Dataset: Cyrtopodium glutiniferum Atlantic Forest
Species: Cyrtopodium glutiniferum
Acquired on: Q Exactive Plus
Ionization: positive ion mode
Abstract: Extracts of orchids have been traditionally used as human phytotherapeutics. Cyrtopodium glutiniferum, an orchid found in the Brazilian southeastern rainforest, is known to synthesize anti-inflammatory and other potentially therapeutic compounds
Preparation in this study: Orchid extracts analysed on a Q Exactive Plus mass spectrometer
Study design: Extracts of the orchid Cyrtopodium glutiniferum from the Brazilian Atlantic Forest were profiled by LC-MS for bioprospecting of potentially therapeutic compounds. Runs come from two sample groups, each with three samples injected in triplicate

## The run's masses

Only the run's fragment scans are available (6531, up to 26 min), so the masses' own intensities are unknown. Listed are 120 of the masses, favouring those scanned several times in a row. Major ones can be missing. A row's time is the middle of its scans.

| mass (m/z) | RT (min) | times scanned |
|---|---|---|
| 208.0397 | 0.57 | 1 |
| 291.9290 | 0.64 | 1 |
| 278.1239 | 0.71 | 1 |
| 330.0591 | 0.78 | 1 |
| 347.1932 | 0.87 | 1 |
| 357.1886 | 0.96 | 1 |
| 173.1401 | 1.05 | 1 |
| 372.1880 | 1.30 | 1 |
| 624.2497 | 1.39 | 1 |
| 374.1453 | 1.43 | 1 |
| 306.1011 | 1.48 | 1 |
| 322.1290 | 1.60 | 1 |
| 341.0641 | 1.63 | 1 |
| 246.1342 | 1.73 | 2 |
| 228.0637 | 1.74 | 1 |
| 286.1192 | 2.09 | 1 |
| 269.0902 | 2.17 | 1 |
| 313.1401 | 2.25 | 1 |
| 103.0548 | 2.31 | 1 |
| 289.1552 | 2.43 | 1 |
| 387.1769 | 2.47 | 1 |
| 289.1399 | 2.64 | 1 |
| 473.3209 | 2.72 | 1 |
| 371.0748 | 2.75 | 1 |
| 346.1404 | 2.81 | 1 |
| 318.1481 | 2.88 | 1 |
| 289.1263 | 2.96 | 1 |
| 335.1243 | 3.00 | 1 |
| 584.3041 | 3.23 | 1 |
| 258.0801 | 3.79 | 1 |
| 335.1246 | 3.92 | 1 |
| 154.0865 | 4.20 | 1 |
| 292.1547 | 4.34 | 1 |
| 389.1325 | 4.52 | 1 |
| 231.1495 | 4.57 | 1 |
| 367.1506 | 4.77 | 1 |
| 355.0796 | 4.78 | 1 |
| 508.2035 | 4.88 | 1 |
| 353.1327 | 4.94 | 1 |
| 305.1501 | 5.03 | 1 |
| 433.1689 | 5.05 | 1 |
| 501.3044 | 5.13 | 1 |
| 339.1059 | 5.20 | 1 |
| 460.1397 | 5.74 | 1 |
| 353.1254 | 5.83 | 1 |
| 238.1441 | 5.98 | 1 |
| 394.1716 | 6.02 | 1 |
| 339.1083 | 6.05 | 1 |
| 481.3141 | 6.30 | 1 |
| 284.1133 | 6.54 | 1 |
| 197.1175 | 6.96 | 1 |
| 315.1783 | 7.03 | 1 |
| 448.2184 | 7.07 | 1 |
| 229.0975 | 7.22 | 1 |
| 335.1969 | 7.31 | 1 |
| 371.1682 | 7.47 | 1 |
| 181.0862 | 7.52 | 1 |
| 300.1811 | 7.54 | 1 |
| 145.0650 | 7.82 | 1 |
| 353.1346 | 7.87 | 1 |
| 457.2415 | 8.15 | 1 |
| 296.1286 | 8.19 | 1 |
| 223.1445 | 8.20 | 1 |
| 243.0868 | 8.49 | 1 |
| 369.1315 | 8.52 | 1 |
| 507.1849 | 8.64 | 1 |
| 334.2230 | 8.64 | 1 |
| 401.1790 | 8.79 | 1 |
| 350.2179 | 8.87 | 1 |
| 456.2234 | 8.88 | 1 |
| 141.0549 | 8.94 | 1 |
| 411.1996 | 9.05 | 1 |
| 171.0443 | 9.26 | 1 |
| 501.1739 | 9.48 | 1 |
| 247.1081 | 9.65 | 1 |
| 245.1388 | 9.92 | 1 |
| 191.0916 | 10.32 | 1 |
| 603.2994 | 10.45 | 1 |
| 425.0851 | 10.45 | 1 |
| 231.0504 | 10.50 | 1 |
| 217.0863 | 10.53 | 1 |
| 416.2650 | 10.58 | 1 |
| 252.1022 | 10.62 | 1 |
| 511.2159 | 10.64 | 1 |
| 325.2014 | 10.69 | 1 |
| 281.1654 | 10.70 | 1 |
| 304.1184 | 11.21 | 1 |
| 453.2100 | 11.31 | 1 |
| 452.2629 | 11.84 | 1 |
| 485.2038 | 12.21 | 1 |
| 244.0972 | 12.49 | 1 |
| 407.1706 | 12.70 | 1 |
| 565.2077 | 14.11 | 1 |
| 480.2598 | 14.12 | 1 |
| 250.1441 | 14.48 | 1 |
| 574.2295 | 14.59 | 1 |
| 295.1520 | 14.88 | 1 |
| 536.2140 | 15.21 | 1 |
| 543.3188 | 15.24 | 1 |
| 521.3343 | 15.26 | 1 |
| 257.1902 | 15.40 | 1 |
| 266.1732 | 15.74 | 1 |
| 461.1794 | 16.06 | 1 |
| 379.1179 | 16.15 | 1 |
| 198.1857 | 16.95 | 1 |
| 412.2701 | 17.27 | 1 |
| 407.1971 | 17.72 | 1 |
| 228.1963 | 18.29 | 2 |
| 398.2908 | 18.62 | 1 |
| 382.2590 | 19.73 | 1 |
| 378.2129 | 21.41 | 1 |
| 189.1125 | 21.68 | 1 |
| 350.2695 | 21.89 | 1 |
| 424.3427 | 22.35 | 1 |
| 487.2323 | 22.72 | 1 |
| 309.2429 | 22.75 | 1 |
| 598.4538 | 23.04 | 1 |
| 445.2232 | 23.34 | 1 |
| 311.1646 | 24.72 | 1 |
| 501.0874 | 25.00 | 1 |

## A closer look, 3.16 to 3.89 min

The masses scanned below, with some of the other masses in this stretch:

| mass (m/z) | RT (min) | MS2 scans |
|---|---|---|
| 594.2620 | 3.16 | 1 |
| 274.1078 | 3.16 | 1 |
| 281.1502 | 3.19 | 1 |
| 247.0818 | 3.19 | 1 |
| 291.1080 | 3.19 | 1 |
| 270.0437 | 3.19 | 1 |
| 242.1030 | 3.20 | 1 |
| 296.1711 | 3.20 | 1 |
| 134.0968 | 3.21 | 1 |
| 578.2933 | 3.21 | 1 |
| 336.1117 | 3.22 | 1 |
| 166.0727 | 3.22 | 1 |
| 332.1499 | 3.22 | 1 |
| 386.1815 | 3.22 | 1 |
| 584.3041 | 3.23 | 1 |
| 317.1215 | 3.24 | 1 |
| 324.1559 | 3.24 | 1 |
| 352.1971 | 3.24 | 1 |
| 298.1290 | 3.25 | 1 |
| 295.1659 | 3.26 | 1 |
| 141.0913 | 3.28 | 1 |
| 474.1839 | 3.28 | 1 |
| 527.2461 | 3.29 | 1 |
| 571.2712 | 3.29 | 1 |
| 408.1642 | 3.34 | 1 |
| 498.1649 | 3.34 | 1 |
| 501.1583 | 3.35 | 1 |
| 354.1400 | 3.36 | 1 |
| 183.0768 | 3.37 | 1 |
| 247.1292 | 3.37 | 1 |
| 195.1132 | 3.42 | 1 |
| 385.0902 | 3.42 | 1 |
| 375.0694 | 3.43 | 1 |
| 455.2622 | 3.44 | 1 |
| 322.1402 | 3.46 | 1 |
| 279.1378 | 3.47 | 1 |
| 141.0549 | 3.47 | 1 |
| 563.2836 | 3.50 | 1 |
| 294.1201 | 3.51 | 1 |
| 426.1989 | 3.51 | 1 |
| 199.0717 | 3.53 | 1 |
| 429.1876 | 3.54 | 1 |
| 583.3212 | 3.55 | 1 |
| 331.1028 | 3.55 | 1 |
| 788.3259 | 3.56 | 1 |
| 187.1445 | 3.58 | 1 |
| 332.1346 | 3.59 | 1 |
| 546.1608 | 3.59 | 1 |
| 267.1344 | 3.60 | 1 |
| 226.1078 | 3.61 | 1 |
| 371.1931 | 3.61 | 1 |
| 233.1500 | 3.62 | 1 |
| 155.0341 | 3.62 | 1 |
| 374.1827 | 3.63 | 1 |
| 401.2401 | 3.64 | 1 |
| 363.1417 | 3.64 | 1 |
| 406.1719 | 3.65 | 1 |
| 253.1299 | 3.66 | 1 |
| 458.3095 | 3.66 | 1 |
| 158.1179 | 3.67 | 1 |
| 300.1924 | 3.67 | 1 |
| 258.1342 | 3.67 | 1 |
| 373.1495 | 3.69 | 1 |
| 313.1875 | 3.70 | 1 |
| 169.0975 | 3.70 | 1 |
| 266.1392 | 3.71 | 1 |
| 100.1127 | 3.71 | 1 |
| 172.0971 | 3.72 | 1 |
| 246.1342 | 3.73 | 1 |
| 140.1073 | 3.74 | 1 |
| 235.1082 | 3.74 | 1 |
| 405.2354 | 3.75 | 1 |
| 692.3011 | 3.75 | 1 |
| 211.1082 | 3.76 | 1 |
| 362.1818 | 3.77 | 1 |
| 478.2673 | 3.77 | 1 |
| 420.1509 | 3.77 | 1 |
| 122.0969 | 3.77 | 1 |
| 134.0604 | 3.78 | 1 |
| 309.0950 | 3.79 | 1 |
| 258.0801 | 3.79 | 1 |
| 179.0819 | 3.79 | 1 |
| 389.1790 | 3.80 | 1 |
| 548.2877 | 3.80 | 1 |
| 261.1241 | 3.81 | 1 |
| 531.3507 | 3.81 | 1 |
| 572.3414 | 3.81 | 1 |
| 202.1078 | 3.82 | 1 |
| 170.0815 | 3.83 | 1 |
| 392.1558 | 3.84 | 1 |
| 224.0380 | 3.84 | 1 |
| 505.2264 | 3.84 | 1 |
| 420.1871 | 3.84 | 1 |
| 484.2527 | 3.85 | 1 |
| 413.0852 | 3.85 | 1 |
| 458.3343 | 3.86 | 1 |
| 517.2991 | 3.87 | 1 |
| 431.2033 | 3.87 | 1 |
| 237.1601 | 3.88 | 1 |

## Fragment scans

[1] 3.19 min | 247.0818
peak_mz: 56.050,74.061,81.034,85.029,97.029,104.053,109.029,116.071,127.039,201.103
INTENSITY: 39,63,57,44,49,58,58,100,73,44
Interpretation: Mass differences fit C6H10O5 to 85.029. Low-mass fragments fit 127.039 C6H7O3+, 116.071 C5H10NO2+, 109.029 C6H5O2+, 97.029 C5H5O2+, 85.029 C4H5O2+, 81.034 C5H5O+, 74.061 C3H8NO+.

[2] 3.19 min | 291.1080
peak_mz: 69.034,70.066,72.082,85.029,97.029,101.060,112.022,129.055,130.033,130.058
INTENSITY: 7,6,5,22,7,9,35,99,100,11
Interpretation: Tentative composition C12H19O8+. Some main peaks are unassigned, so the spectrum may be mixed.

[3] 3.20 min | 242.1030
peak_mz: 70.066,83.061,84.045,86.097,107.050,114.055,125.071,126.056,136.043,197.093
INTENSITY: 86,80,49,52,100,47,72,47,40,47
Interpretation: Tentative composition C11H16NO5+.
Fragment ions:
  126.056: C6H8NO2+
  114.055: C5H8NO2+
  107.050: C7H7O+
  86.097: C5H12N+
  84.045: C4H6NO+
  70.066: C4H8N+

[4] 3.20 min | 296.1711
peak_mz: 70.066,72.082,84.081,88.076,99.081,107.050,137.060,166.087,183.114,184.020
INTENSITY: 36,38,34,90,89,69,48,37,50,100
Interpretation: Tentative composition C12H26NO7+. This spectrum alone may not be enough to confirm it.
Fragment ions:
  166.087: C9H12NO2+
  137.060: C8H9O2+
  107.050: C7H7O+
  99.081: C6H11O+

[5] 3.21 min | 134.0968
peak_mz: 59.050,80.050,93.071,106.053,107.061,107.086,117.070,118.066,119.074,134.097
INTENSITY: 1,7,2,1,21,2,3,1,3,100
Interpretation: Composition C9H12N+; not identified further.

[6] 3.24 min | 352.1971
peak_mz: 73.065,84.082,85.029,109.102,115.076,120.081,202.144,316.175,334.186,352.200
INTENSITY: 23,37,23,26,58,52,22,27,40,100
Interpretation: Low-mass fragments fit 120.081 C8H10N+, 115.076 C6H11O2+, 109.102 C8H13+, 85.029 C4H5O2+, 84.082 C5H10N+, 73.065 C4H9O+. Commonly read as 120.081 (phenylalanine immonium), 84.082 (lysine or pipecolate immonium), though other structures fit.

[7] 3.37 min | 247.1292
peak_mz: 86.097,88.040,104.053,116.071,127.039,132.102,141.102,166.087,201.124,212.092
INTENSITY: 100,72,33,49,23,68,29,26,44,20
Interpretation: [M+H]+ of C10H18N2O5; a weak lead is Asp-Ile, CCC(C)C(NC(=O)C(N)CC(=O)O)C(=O)O or something close to it. Likely class: Carboxylic acids and derivatives.
Fragment ions:
  212.092: C10H14NO4+
  201.124: C9H17N2O3+
  166.087: C9H12NO2+
  141.102: C7H13N2O+
  132.102: C6H14NO2+
  127.039: C6H7O3+
  116.071: C5H10NO2+
  88.040: C3H6NO2+
  86.097: C5H12N+

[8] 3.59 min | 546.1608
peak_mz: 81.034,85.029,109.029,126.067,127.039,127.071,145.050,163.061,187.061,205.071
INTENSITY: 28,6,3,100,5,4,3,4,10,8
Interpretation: Formula candidates: C25H25N5NaO8+ 0.10. Low-mass fragments fit 126.067 C5H8N3O+, 85.029 C4H5O2+, 81.034 C5H5O+.

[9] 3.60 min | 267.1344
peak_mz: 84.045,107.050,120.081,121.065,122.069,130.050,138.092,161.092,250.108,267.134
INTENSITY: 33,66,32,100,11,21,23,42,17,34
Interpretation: Likely formula C13H18N2O4 ([M+H]+, ion C13H19N2O4+). Likely class: Carboxylic acids and derivatives.
Fragment ions:
  267.134: C13H19N2O4+ (precursor)
  161.092: C6H13N2O3+
  138.092: C8H12NO+
  130.050: C5H8NO3+
  121.065: C8H9O+
  120.081: C8H10N+
  107.050: C7H7O+
  84.045: C4H6NO+

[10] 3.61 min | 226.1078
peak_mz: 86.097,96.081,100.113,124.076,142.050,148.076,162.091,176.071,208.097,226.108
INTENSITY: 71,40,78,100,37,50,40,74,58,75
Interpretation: Likely formula C11H15NO4 ([M+H]+, ion C11H16NO4+).
Fragment ions:
  226.108: C11H16NO4+ (precursor)
  208.097: C11H14NO3+
  176.071: C10H10NO2+
  162.091: C10H12NO+
  148.076: C9H10NO+
  142.050: C6H8NO3+
  124.076: C7H10NO+
  96.081: C6H10N+
  86.097: C5H12N+

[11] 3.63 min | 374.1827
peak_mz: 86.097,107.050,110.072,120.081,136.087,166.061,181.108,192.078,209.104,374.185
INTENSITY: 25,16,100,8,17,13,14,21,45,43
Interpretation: Likely CC(N)C(=O)NC(Cc1cnc[nH]1)C(=O)NC(Cc1ccccc1)C(=O)O or a close isomer (C18H23N5O4, [M+H]+).
Fragment ions:
  374.185: C18H24N5O4+ (precursor)
  209.104: C9H13N4O2+
  192.078: C9H10N3O2+
  181.108: C8H13N4O+
  166.061: C7H8N3O2+
  136.087: C7H10N3+
  120.081: C8H10N+
  110.072: C5H8N3+
  107.050: C7H7O+
  86.097: C5H12N+

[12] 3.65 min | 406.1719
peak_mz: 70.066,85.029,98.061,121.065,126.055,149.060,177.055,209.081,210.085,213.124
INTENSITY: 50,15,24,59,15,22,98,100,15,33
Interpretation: Composition C17H28NO10+; not identified further.
Fragment ions:
  209.081: C11H13O4+
  177.055: C10H9O3+
  149.060: C9H9O2+
  121.065: C8H9O+
  85.029: C4H5O2+

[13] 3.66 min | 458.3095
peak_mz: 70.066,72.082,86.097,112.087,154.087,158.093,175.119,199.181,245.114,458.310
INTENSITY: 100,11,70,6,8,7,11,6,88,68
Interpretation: Low-mass fragments fit 112.087 C5H10N3+, 86.097 C5H12N+, 72.082 C4H10N+, 70.066 C4H8N+. Commonly read as 86.097 (leucine or isoleucine immonium), 70.066 (proline immonium), though other structures fit.

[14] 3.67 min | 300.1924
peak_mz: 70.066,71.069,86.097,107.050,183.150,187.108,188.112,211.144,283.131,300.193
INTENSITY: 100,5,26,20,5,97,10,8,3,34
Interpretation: Likely formula C14H25N3O4 ([M+H]+, ion C14H26N3O4+).
Fragment ions:
  300.193: C14H26N3O4+ (precursor)
  211.144: C11H19N2O2+
  187.108: C8H15N2O3+
  183.150: C10H19N2O+
  107.050: C7H7O+
  86.097: C5H12N+
  70.066: C4H8N+
Ranked candidates for C14H25N3O4 [M+H]+:
  Ile-Pro-Ala, CCC(C)C(N)C(=O)N1CCCC1C(=O)NC(C)C(=O)O (16%)
  Leu-Pro-Ala, CC(C)CC(N)C(=O)N1CCCC1C(=O)NC(C)C(=O)O (11%)
  not listed (73%)

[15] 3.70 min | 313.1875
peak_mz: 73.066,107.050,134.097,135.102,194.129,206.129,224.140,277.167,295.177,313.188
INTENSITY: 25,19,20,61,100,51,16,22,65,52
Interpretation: Tentative composition C14H25N4O4+.
Fragment ions:
  313.188: C14H25N4O4+ (precursor)
  295.177: C14H23N4O3+
  277.167: C14H21N4O2+
  224.140: C11H18N3O2+
  206.129: C11H16N3O+
  194.129: C10H16N3O+
  135.102: C6H15O3+
  134.097: C9H12N+
  107.050: C7H7O+
  73.066: C4H9O+

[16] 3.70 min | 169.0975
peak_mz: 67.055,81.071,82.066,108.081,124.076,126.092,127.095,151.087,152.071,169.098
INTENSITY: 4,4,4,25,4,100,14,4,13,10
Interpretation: Composition C8H13N2O2+; not identified further.
Fragment ions:
  169.098: C8H13N2O2+ (precursor)
  152.071: C8H10NO2+
  151.087: C8H11N2O+
  126.092: C7H12NO+
  108.081: C7H10N+
  67.055: C5H7+

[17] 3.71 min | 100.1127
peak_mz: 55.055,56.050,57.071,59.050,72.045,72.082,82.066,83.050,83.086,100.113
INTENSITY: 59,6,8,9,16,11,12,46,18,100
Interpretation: Likely formula C6H13N ([M+H]+, ion C6H14N+).
Fragment ions:
  100.113: C6H14N+ (precursor)
  83.086: C6H11+
  72.082: C4H10N+
  57.071: C4H9+
  56.050: C3H6N+
  55.055: C4H7+

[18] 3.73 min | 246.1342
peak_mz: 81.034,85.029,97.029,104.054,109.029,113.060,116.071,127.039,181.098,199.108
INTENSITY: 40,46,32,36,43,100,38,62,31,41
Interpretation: Composition C11H20NO5+; not identified further. Another ion of the same compound would help confirm this.
Fragment ions:
  127.039: C6H7O3+
  116.071: C5H10NO2+
  113.060: C6H9O2+
  109.029: C6H5O2+
  97.029: C5H5O2+
  85.029: C4H5O2+
  81.034: C5H5O+

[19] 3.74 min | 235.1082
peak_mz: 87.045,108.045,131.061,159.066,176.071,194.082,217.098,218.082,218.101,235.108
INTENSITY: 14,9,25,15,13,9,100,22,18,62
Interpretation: Composition C12H15N2O3+; not identified further.
Fragment ions:
  235.108: C12H15N2O3+ (precursor)
  218.082: C12H12NO3+
  217.098: C12H13N2O2+
  194.082: C10H12NO3+
  176.071: C10H10NO2+
  131.061: C8H7N2+
  108.045: C6H6NO+
  87.045: C4H7O2+

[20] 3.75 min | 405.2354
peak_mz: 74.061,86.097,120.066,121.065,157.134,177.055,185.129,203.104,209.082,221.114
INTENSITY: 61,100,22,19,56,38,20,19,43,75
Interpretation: Likely formula C17H32N4O7 ([M+H]+, ion C17H33N4O7+). Likely class: Polypeptides.
Fragment ions:
  221.114: C8H17N2O5+
  209.082: C11H13O4+
  203.104: C8H15N2O4+
  185.129: C9H17N2O2+
  177.055: C10H9O3+
  157.134: C8H17N2O+
  121.065: C8H9O+
  120.066: C4H10NO3+
  86.097: C5H12N+
  74.061: C3H8NO+

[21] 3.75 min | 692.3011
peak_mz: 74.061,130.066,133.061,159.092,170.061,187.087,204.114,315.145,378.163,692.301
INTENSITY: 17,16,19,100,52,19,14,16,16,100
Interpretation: Likely formula C29H41N9O11 ([M+H]+, ion C29H42N9O11+). Likely class: Polypeptides.
Fragment ions:
  692.301: C29H42N9O11+ (precursor)
  378.163: C25H20N3O+
  315.145: C15H23O7+
  204.114: C11H14N3O+
  187.087: C11H11N2O+
  170.061: C11H8NO+
  159.092: C10H11N2+
  133.061: C4H9N2O3+
  130.066: C9H8N+
  74.061: C3H8NO+

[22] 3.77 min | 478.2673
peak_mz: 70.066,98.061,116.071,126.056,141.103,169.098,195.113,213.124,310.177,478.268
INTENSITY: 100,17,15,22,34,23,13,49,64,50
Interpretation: Likely formula C23H35N5O6 ([M+H]+, ion C23H36N5O6+). Likely class: Polypeptides.
Fragment ions:
  478.268: C23H36N5O6+ (precursor)
  310.177: C15H24N3O4+
  213.124: C10H17N2O3+
  195.113: C10H15N2O2+
  169.098: C8H13N2O2+
  141.103: C7H13N2O+
  126.056: C6H8NO2+
  116.071: C5H10NO2+
  98.061: C5H8NO+
  70.066: C4H8N+
Ranked candidates for C23H35N5O6 [M+H]+:
  CC(N)C(=O)N1CCCC1C(=O)N1CCCC1C(=O)N1CCCC1C(=O)N1CCCC1C(=O)O (52%)
  not listed (48%)

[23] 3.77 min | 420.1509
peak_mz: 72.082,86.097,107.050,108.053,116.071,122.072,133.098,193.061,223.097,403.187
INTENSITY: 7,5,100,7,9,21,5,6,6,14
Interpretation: Likely formula C17H22O11 ([M+NH4]+, ion C17H26NO11+). A better scan would help confirm this.
Fragment ions:
  223.097: C12H15O4+
  107.050: C7H7O+

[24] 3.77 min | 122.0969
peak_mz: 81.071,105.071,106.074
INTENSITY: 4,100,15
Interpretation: Composition C8H12N+; not identified further. Likely class: Benzene and substituted derivatives.
Fragment ions:
  105.071: C8H9+

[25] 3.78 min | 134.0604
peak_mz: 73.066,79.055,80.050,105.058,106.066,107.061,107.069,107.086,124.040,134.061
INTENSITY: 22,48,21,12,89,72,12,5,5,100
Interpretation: Composition C8H8NO+; not identified further.
Fragment ions:
  134.061: C8H8NO+ (precursor)
  106.066: C7H8N+
  105.058: C7H7N+•
  80.050: C5H6N+
  79.055: C6H7+

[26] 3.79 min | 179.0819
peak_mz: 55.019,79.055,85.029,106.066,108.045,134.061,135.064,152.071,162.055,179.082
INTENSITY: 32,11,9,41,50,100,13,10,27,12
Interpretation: Composition C9H11N2O2+; not identified further.
Fragment ions:
  179.082: C9H11N2O2+ (precursor)
  162.055: C9H8NO2+
  152.071: C8H10NO2+
  134.061: C8H8NO+
  108.045: C6H6NO+
  106.066: C7H8N+
  85.029: C4H5O2+
  79.055: C6H7+
  55.019: C3H3O+

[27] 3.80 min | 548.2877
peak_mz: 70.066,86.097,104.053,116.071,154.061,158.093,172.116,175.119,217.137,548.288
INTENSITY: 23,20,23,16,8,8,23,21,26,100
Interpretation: Likely formula C22H41N7O7S ([M+H]+, ion C22H42N7O7S+). Likely class: Polypeptides.
Fragment ions:
  548.288: C22H42N7O7S+ (precursor)
  217.137: C10H21N2OS+
  175.119: C6H15N4O2+
  172.116: C9H18NS+
  158.093: C6H12N3O2+
  154.061: C6H8N3O2+
  116.071: C5H10NO2+
  104.053: C4H10NS+
  86.097: C5H12N+
  70.066: C4H8N+

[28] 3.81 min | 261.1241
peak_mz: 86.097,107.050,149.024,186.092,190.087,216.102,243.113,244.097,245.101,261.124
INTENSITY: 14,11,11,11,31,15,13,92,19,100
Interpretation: Composition C14H17N2O3+; not identified further.
Fragment ions:
  261.124: C14H17N2O3+ (precursor)
  244.097: C14H14NO3+
  190.087: C11H12NO2+
  186.092: C12H12NO+
  149.024: C8H5O3+
  107.050: C7H7O+
  86.097: C5H12N+

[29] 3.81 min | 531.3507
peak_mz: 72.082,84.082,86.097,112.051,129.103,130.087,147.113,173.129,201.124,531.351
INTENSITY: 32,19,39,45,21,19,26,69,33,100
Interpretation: Likely formula C24H46N6O7 ([M+H]+, ion C24H47N6O7+). Likely class: Carboxylic acids and derivatives.
Fragment ions:
  531.351: C24H47N6O7+ (precursor)
  201.124: C9H17N2O3+
  173.129: C8H17N2O2+
  147.113: C6H15N2O2+
  130.087: C6H12NO2+
  129.103: C6H13N2O+
  112.051: C4H6N3O+
  86.097: C5H12N+
  84.082: C5H10N+
  72.082: C4H10N+

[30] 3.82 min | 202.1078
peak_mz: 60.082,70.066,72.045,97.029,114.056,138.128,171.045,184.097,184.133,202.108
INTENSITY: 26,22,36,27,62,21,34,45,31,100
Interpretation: Precursor ion composition C9H16NO4+; no structure assigned.
Fragment ions:
  202.108: C9H16NO4+ (precursor)
  184.097: C9H14NO3+
  114.056: C5H8NO2+
  97.029: C5H5O2+
  72.045: C3H6NO+
  70.066: C4H8N+
  60.082: C3H10N+

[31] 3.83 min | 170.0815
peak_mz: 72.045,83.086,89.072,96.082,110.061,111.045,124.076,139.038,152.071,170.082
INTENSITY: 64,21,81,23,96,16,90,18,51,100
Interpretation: Composition C8H12NO3+; not identified further.
Fragment ions:
  170.082: C8H12NO3+ (precursor)
  152.071: C8H10NO2+
  124.076: C7H10NO+
  111.045: C6H7O2+
  110.061: C6H8NO+
  96.082: C6H10N+
  83.086: C6H11+
  72.045: C3H6NO+

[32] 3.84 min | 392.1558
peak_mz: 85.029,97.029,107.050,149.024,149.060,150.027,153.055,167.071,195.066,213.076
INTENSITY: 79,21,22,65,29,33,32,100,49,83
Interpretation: Composition C16H26NO10+; not identified further.
Fragment ions:
  213.076: C10H13O5+
  195.066: C10H11O4+
  167.071: C9H11O3+
  153.055: C8H9O3+
  149.060: C9H9O2+
  149.024: C8H5O3+
  107.050: C7H7O+
  97.029: C5H5O2+
  85.029: C4H5O2+

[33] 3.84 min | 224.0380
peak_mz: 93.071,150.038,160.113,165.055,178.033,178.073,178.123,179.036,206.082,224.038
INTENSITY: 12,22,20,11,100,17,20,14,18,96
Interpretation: Likely formula C10H9NO3S ([M+H]+, ion C10H10NO3S+).
Fragment ions:
  224.038: C10H10NO3S+ (precursor)
  178.033: C9H8NOS+
  165.055: C9H9O3+
  150.038: C8H8NS+
  93.071: C7H9+

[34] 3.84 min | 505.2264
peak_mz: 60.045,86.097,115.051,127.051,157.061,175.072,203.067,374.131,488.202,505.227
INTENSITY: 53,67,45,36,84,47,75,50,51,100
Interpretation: Likely formula C19H32N6O10 ([M+H]+, ion C19H33N6O10+). Likely class: Polypeptides.
Fragment ions:
  505.227: C19H33N6O10+ (precursor)
  488.202: C19H30N5O10+
  203.067: C7H11N2O5+
  175.072: C6H11N2O4+
  157.061: C6H9N2O3+
  127.051: C5H7N2O2+
  115.051: C4H7N2O2+
  86.097: C5H12N+
  60.045: C2H6NO+

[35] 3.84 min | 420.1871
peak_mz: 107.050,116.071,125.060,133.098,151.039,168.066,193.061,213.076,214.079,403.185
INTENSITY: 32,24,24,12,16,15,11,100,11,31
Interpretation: Tentative composition C18H30NO10+.
Fragment ions:
  403.185: C18H29NO9+•
  213.076: C10H13O5+
  168.066: C8H10NO3+
  151.039: C8H7O3+
  125.060: C7H9O2+
  107.050: C7H7O+

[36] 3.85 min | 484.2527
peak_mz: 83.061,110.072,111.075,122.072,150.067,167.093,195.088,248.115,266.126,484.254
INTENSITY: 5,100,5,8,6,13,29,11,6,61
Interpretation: Tentative composition C20H34N7O7+.
Fragment ions:
  484.254: C20H34N7O7+ (precursor)
  266.126: C11H16N5O3+
  167.093: C7H11N4O+
  150.067: C7H8N3O+
  122.072: C6H8N3+
  110.072: C5H8N3+
  83.061: C4H7N2+

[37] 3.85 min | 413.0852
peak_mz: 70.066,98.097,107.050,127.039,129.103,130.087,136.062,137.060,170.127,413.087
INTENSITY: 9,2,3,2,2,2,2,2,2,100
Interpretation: Low-mass fragments fit 129.103 C6H13N2O+, 127.039 C6H7O3+, 107.050 C7H7O+, 98.097 C6H12N+.

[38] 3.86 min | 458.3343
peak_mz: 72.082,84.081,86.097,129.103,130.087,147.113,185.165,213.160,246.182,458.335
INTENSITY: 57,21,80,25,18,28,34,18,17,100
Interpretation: Composition C22H44N5O5+; not identified further. Likely class: Polypeptides.
Fragment ions:
  458.335: C22H44N5O5+ (precursor)
  246.182: C11H24N3O3+
  213.160: C11H21N2O2+
  185.165: C10H21N2O+
  147.113: C6H15N2O2+
  130.087: C6H12NO2+
  129.103: C6H13N2O+
  86.097: C5H12N+
  84.081: C5H10N+
  72.082: C4H10N+

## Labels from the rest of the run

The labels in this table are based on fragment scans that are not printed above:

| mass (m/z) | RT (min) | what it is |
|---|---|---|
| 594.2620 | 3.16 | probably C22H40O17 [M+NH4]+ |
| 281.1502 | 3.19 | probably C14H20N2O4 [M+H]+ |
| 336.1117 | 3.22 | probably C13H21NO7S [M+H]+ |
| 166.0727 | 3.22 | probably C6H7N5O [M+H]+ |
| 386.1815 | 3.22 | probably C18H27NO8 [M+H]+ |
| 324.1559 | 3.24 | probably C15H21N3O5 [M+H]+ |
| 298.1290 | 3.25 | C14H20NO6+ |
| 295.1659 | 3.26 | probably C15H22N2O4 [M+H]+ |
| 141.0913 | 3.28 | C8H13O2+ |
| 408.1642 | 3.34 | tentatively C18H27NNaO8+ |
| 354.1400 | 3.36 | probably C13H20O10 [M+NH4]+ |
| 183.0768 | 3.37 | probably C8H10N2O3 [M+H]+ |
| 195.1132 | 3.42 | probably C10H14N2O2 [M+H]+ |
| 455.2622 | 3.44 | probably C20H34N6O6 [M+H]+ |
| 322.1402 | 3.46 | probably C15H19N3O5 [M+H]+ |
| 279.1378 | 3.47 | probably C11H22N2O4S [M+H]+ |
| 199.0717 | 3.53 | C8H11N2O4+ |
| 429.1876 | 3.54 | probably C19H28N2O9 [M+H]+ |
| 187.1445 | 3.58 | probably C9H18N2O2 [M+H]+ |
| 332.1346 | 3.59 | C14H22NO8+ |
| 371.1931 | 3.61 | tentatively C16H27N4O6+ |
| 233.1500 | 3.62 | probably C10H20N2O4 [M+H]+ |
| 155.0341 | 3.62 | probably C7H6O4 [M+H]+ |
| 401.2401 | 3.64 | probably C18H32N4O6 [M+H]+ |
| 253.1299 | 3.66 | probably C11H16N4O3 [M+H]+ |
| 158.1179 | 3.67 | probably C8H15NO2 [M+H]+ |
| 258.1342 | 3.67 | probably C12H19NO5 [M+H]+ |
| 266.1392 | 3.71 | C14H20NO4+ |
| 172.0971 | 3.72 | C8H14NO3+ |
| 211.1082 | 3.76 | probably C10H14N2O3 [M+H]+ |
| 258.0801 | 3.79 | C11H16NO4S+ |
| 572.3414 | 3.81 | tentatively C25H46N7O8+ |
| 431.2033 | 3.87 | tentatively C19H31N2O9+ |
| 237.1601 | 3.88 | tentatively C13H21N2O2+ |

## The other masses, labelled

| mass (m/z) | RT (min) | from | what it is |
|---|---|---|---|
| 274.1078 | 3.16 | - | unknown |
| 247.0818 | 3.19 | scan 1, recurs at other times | unknown (perhaps background, or a peak's tail) |
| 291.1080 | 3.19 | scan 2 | tentatively C12H19O8+ (the spectrum may be mixed) |
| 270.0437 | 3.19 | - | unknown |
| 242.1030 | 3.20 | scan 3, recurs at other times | tentatively C11H16NO5+ (perhaps background, or a peak's tail) |
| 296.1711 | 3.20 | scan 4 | tentatively C12H26NO7+ |
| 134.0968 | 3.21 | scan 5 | probably C9H12N+ |
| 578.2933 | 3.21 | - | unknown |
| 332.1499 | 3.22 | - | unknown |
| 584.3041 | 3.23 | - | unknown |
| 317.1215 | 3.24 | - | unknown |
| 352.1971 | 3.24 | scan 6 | unknown |
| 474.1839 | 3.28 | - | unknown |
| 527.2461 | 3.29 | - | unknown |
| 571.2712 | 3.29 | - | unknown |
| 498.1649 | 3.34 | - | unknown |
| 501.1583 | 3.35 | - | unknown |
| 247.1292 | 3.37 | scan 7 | tentatively Asp-Ile or an isomer, C10H18N2O5 [M+H]+ |
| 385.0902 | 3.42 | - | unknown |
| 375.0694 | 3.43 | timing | probably [M+K]+ of the molecule that gives 354.1400 (C13H20O10) |
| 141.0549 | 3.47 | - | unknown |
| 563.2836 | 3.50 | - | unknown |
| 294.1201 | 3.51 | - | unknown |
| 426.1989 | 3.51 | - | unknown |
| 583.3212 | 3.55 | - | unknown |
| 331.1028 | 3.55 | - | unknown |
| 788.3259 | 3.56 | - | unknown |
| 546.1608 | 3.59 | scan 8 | unknown |
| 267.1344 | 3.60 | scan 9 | probably C13H18N2O4 [M+H]+ |
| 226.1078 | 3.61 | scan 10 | probably C11H15NO4 [M+H]+ |
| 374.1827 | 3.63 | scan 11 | likely CC(N)C(=O)NC(Cc1cnc[nH]1)C(=O)NC(Cc1ccccc1)C(=O)O or an isomer, C18H23N5O4 [M+H]+ |
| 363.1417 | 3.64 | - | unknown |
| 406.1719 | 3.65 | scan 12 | C17H28NO10+ |
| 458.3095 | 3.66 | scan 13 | unknown |
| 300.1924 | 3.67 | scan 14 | probably C14H25N3O4 [M+H]+ |
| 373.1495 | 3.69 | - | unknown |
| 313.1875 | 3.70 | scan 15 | tentatively C14H25N4O4+ |
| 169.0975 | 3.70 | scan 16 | C8H13N2O2+ |
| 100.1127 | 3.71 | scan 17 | probably C6H13N [M+H]+ |
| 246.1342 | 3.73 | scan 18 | probably C11H20NO5+ |
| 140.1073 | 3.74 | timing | probably [M+H-H2O]+ of the molecule that gives 158.1179 (C8H15NO2) |
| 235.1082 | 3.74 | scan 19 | C12H15N2O3+ |
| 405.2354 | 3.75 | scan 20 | probably C17H32N4O7 [M+H]+ |
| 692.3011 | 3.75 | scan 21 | probably C29H41N9O11 [M+H]+ |
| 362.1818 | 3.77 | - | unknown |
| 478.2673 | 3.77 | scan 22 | probably C23H35N5O6 [M+H]+ |
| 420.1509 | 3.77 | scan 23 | probably C17H22O11 [M+NH4]+ |
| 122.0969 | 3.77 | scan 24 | C8H12N+ |
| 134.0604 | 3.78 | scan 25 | C8H8NO+ |
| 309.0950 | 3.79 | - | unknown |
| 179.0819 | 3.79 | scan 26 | C9H11N2O2+ |
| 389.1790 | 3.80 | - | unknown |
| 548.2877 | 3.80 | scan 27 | probably C22H41N7O7S [M+H]+ |
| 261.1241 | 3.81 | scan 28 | C14H17N2O3+ |
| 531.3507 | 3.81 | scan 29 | probably C24H46N6O7 [M+H]+ |
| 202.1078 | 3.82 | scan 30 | C9H16NO4+ |
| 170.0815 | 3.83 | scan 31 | C8H12NO3+ |
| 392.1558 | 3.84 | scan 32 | C16H26NO10+ |
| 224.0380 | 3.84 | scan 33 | probably C10H9NO3S [M+H]+ |
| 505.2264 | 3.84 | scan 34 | probably C19H32N6O10 [M+H]+ |
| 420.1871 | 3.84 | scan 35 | tentatively C18H30NO10+ |
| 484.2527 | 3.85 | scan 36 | tentatively C20H34N7O7+ |
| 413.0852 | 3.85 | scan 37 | unknown |
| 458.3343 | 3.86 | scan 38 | C22H44N5O5+ |
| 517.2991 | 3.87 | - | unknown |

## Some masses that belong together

- At 3.36 min, 2 masses probably come from one molecule, C13H20O10: 354.1400 [M+NH4]+ and 375.0694 [M+K]+.
- At 3.67 min, 2 masses probably come from one molecule, C8H15NO2: 158.1179 [M+H]+ and 140.1073 [M+H-H2O]+.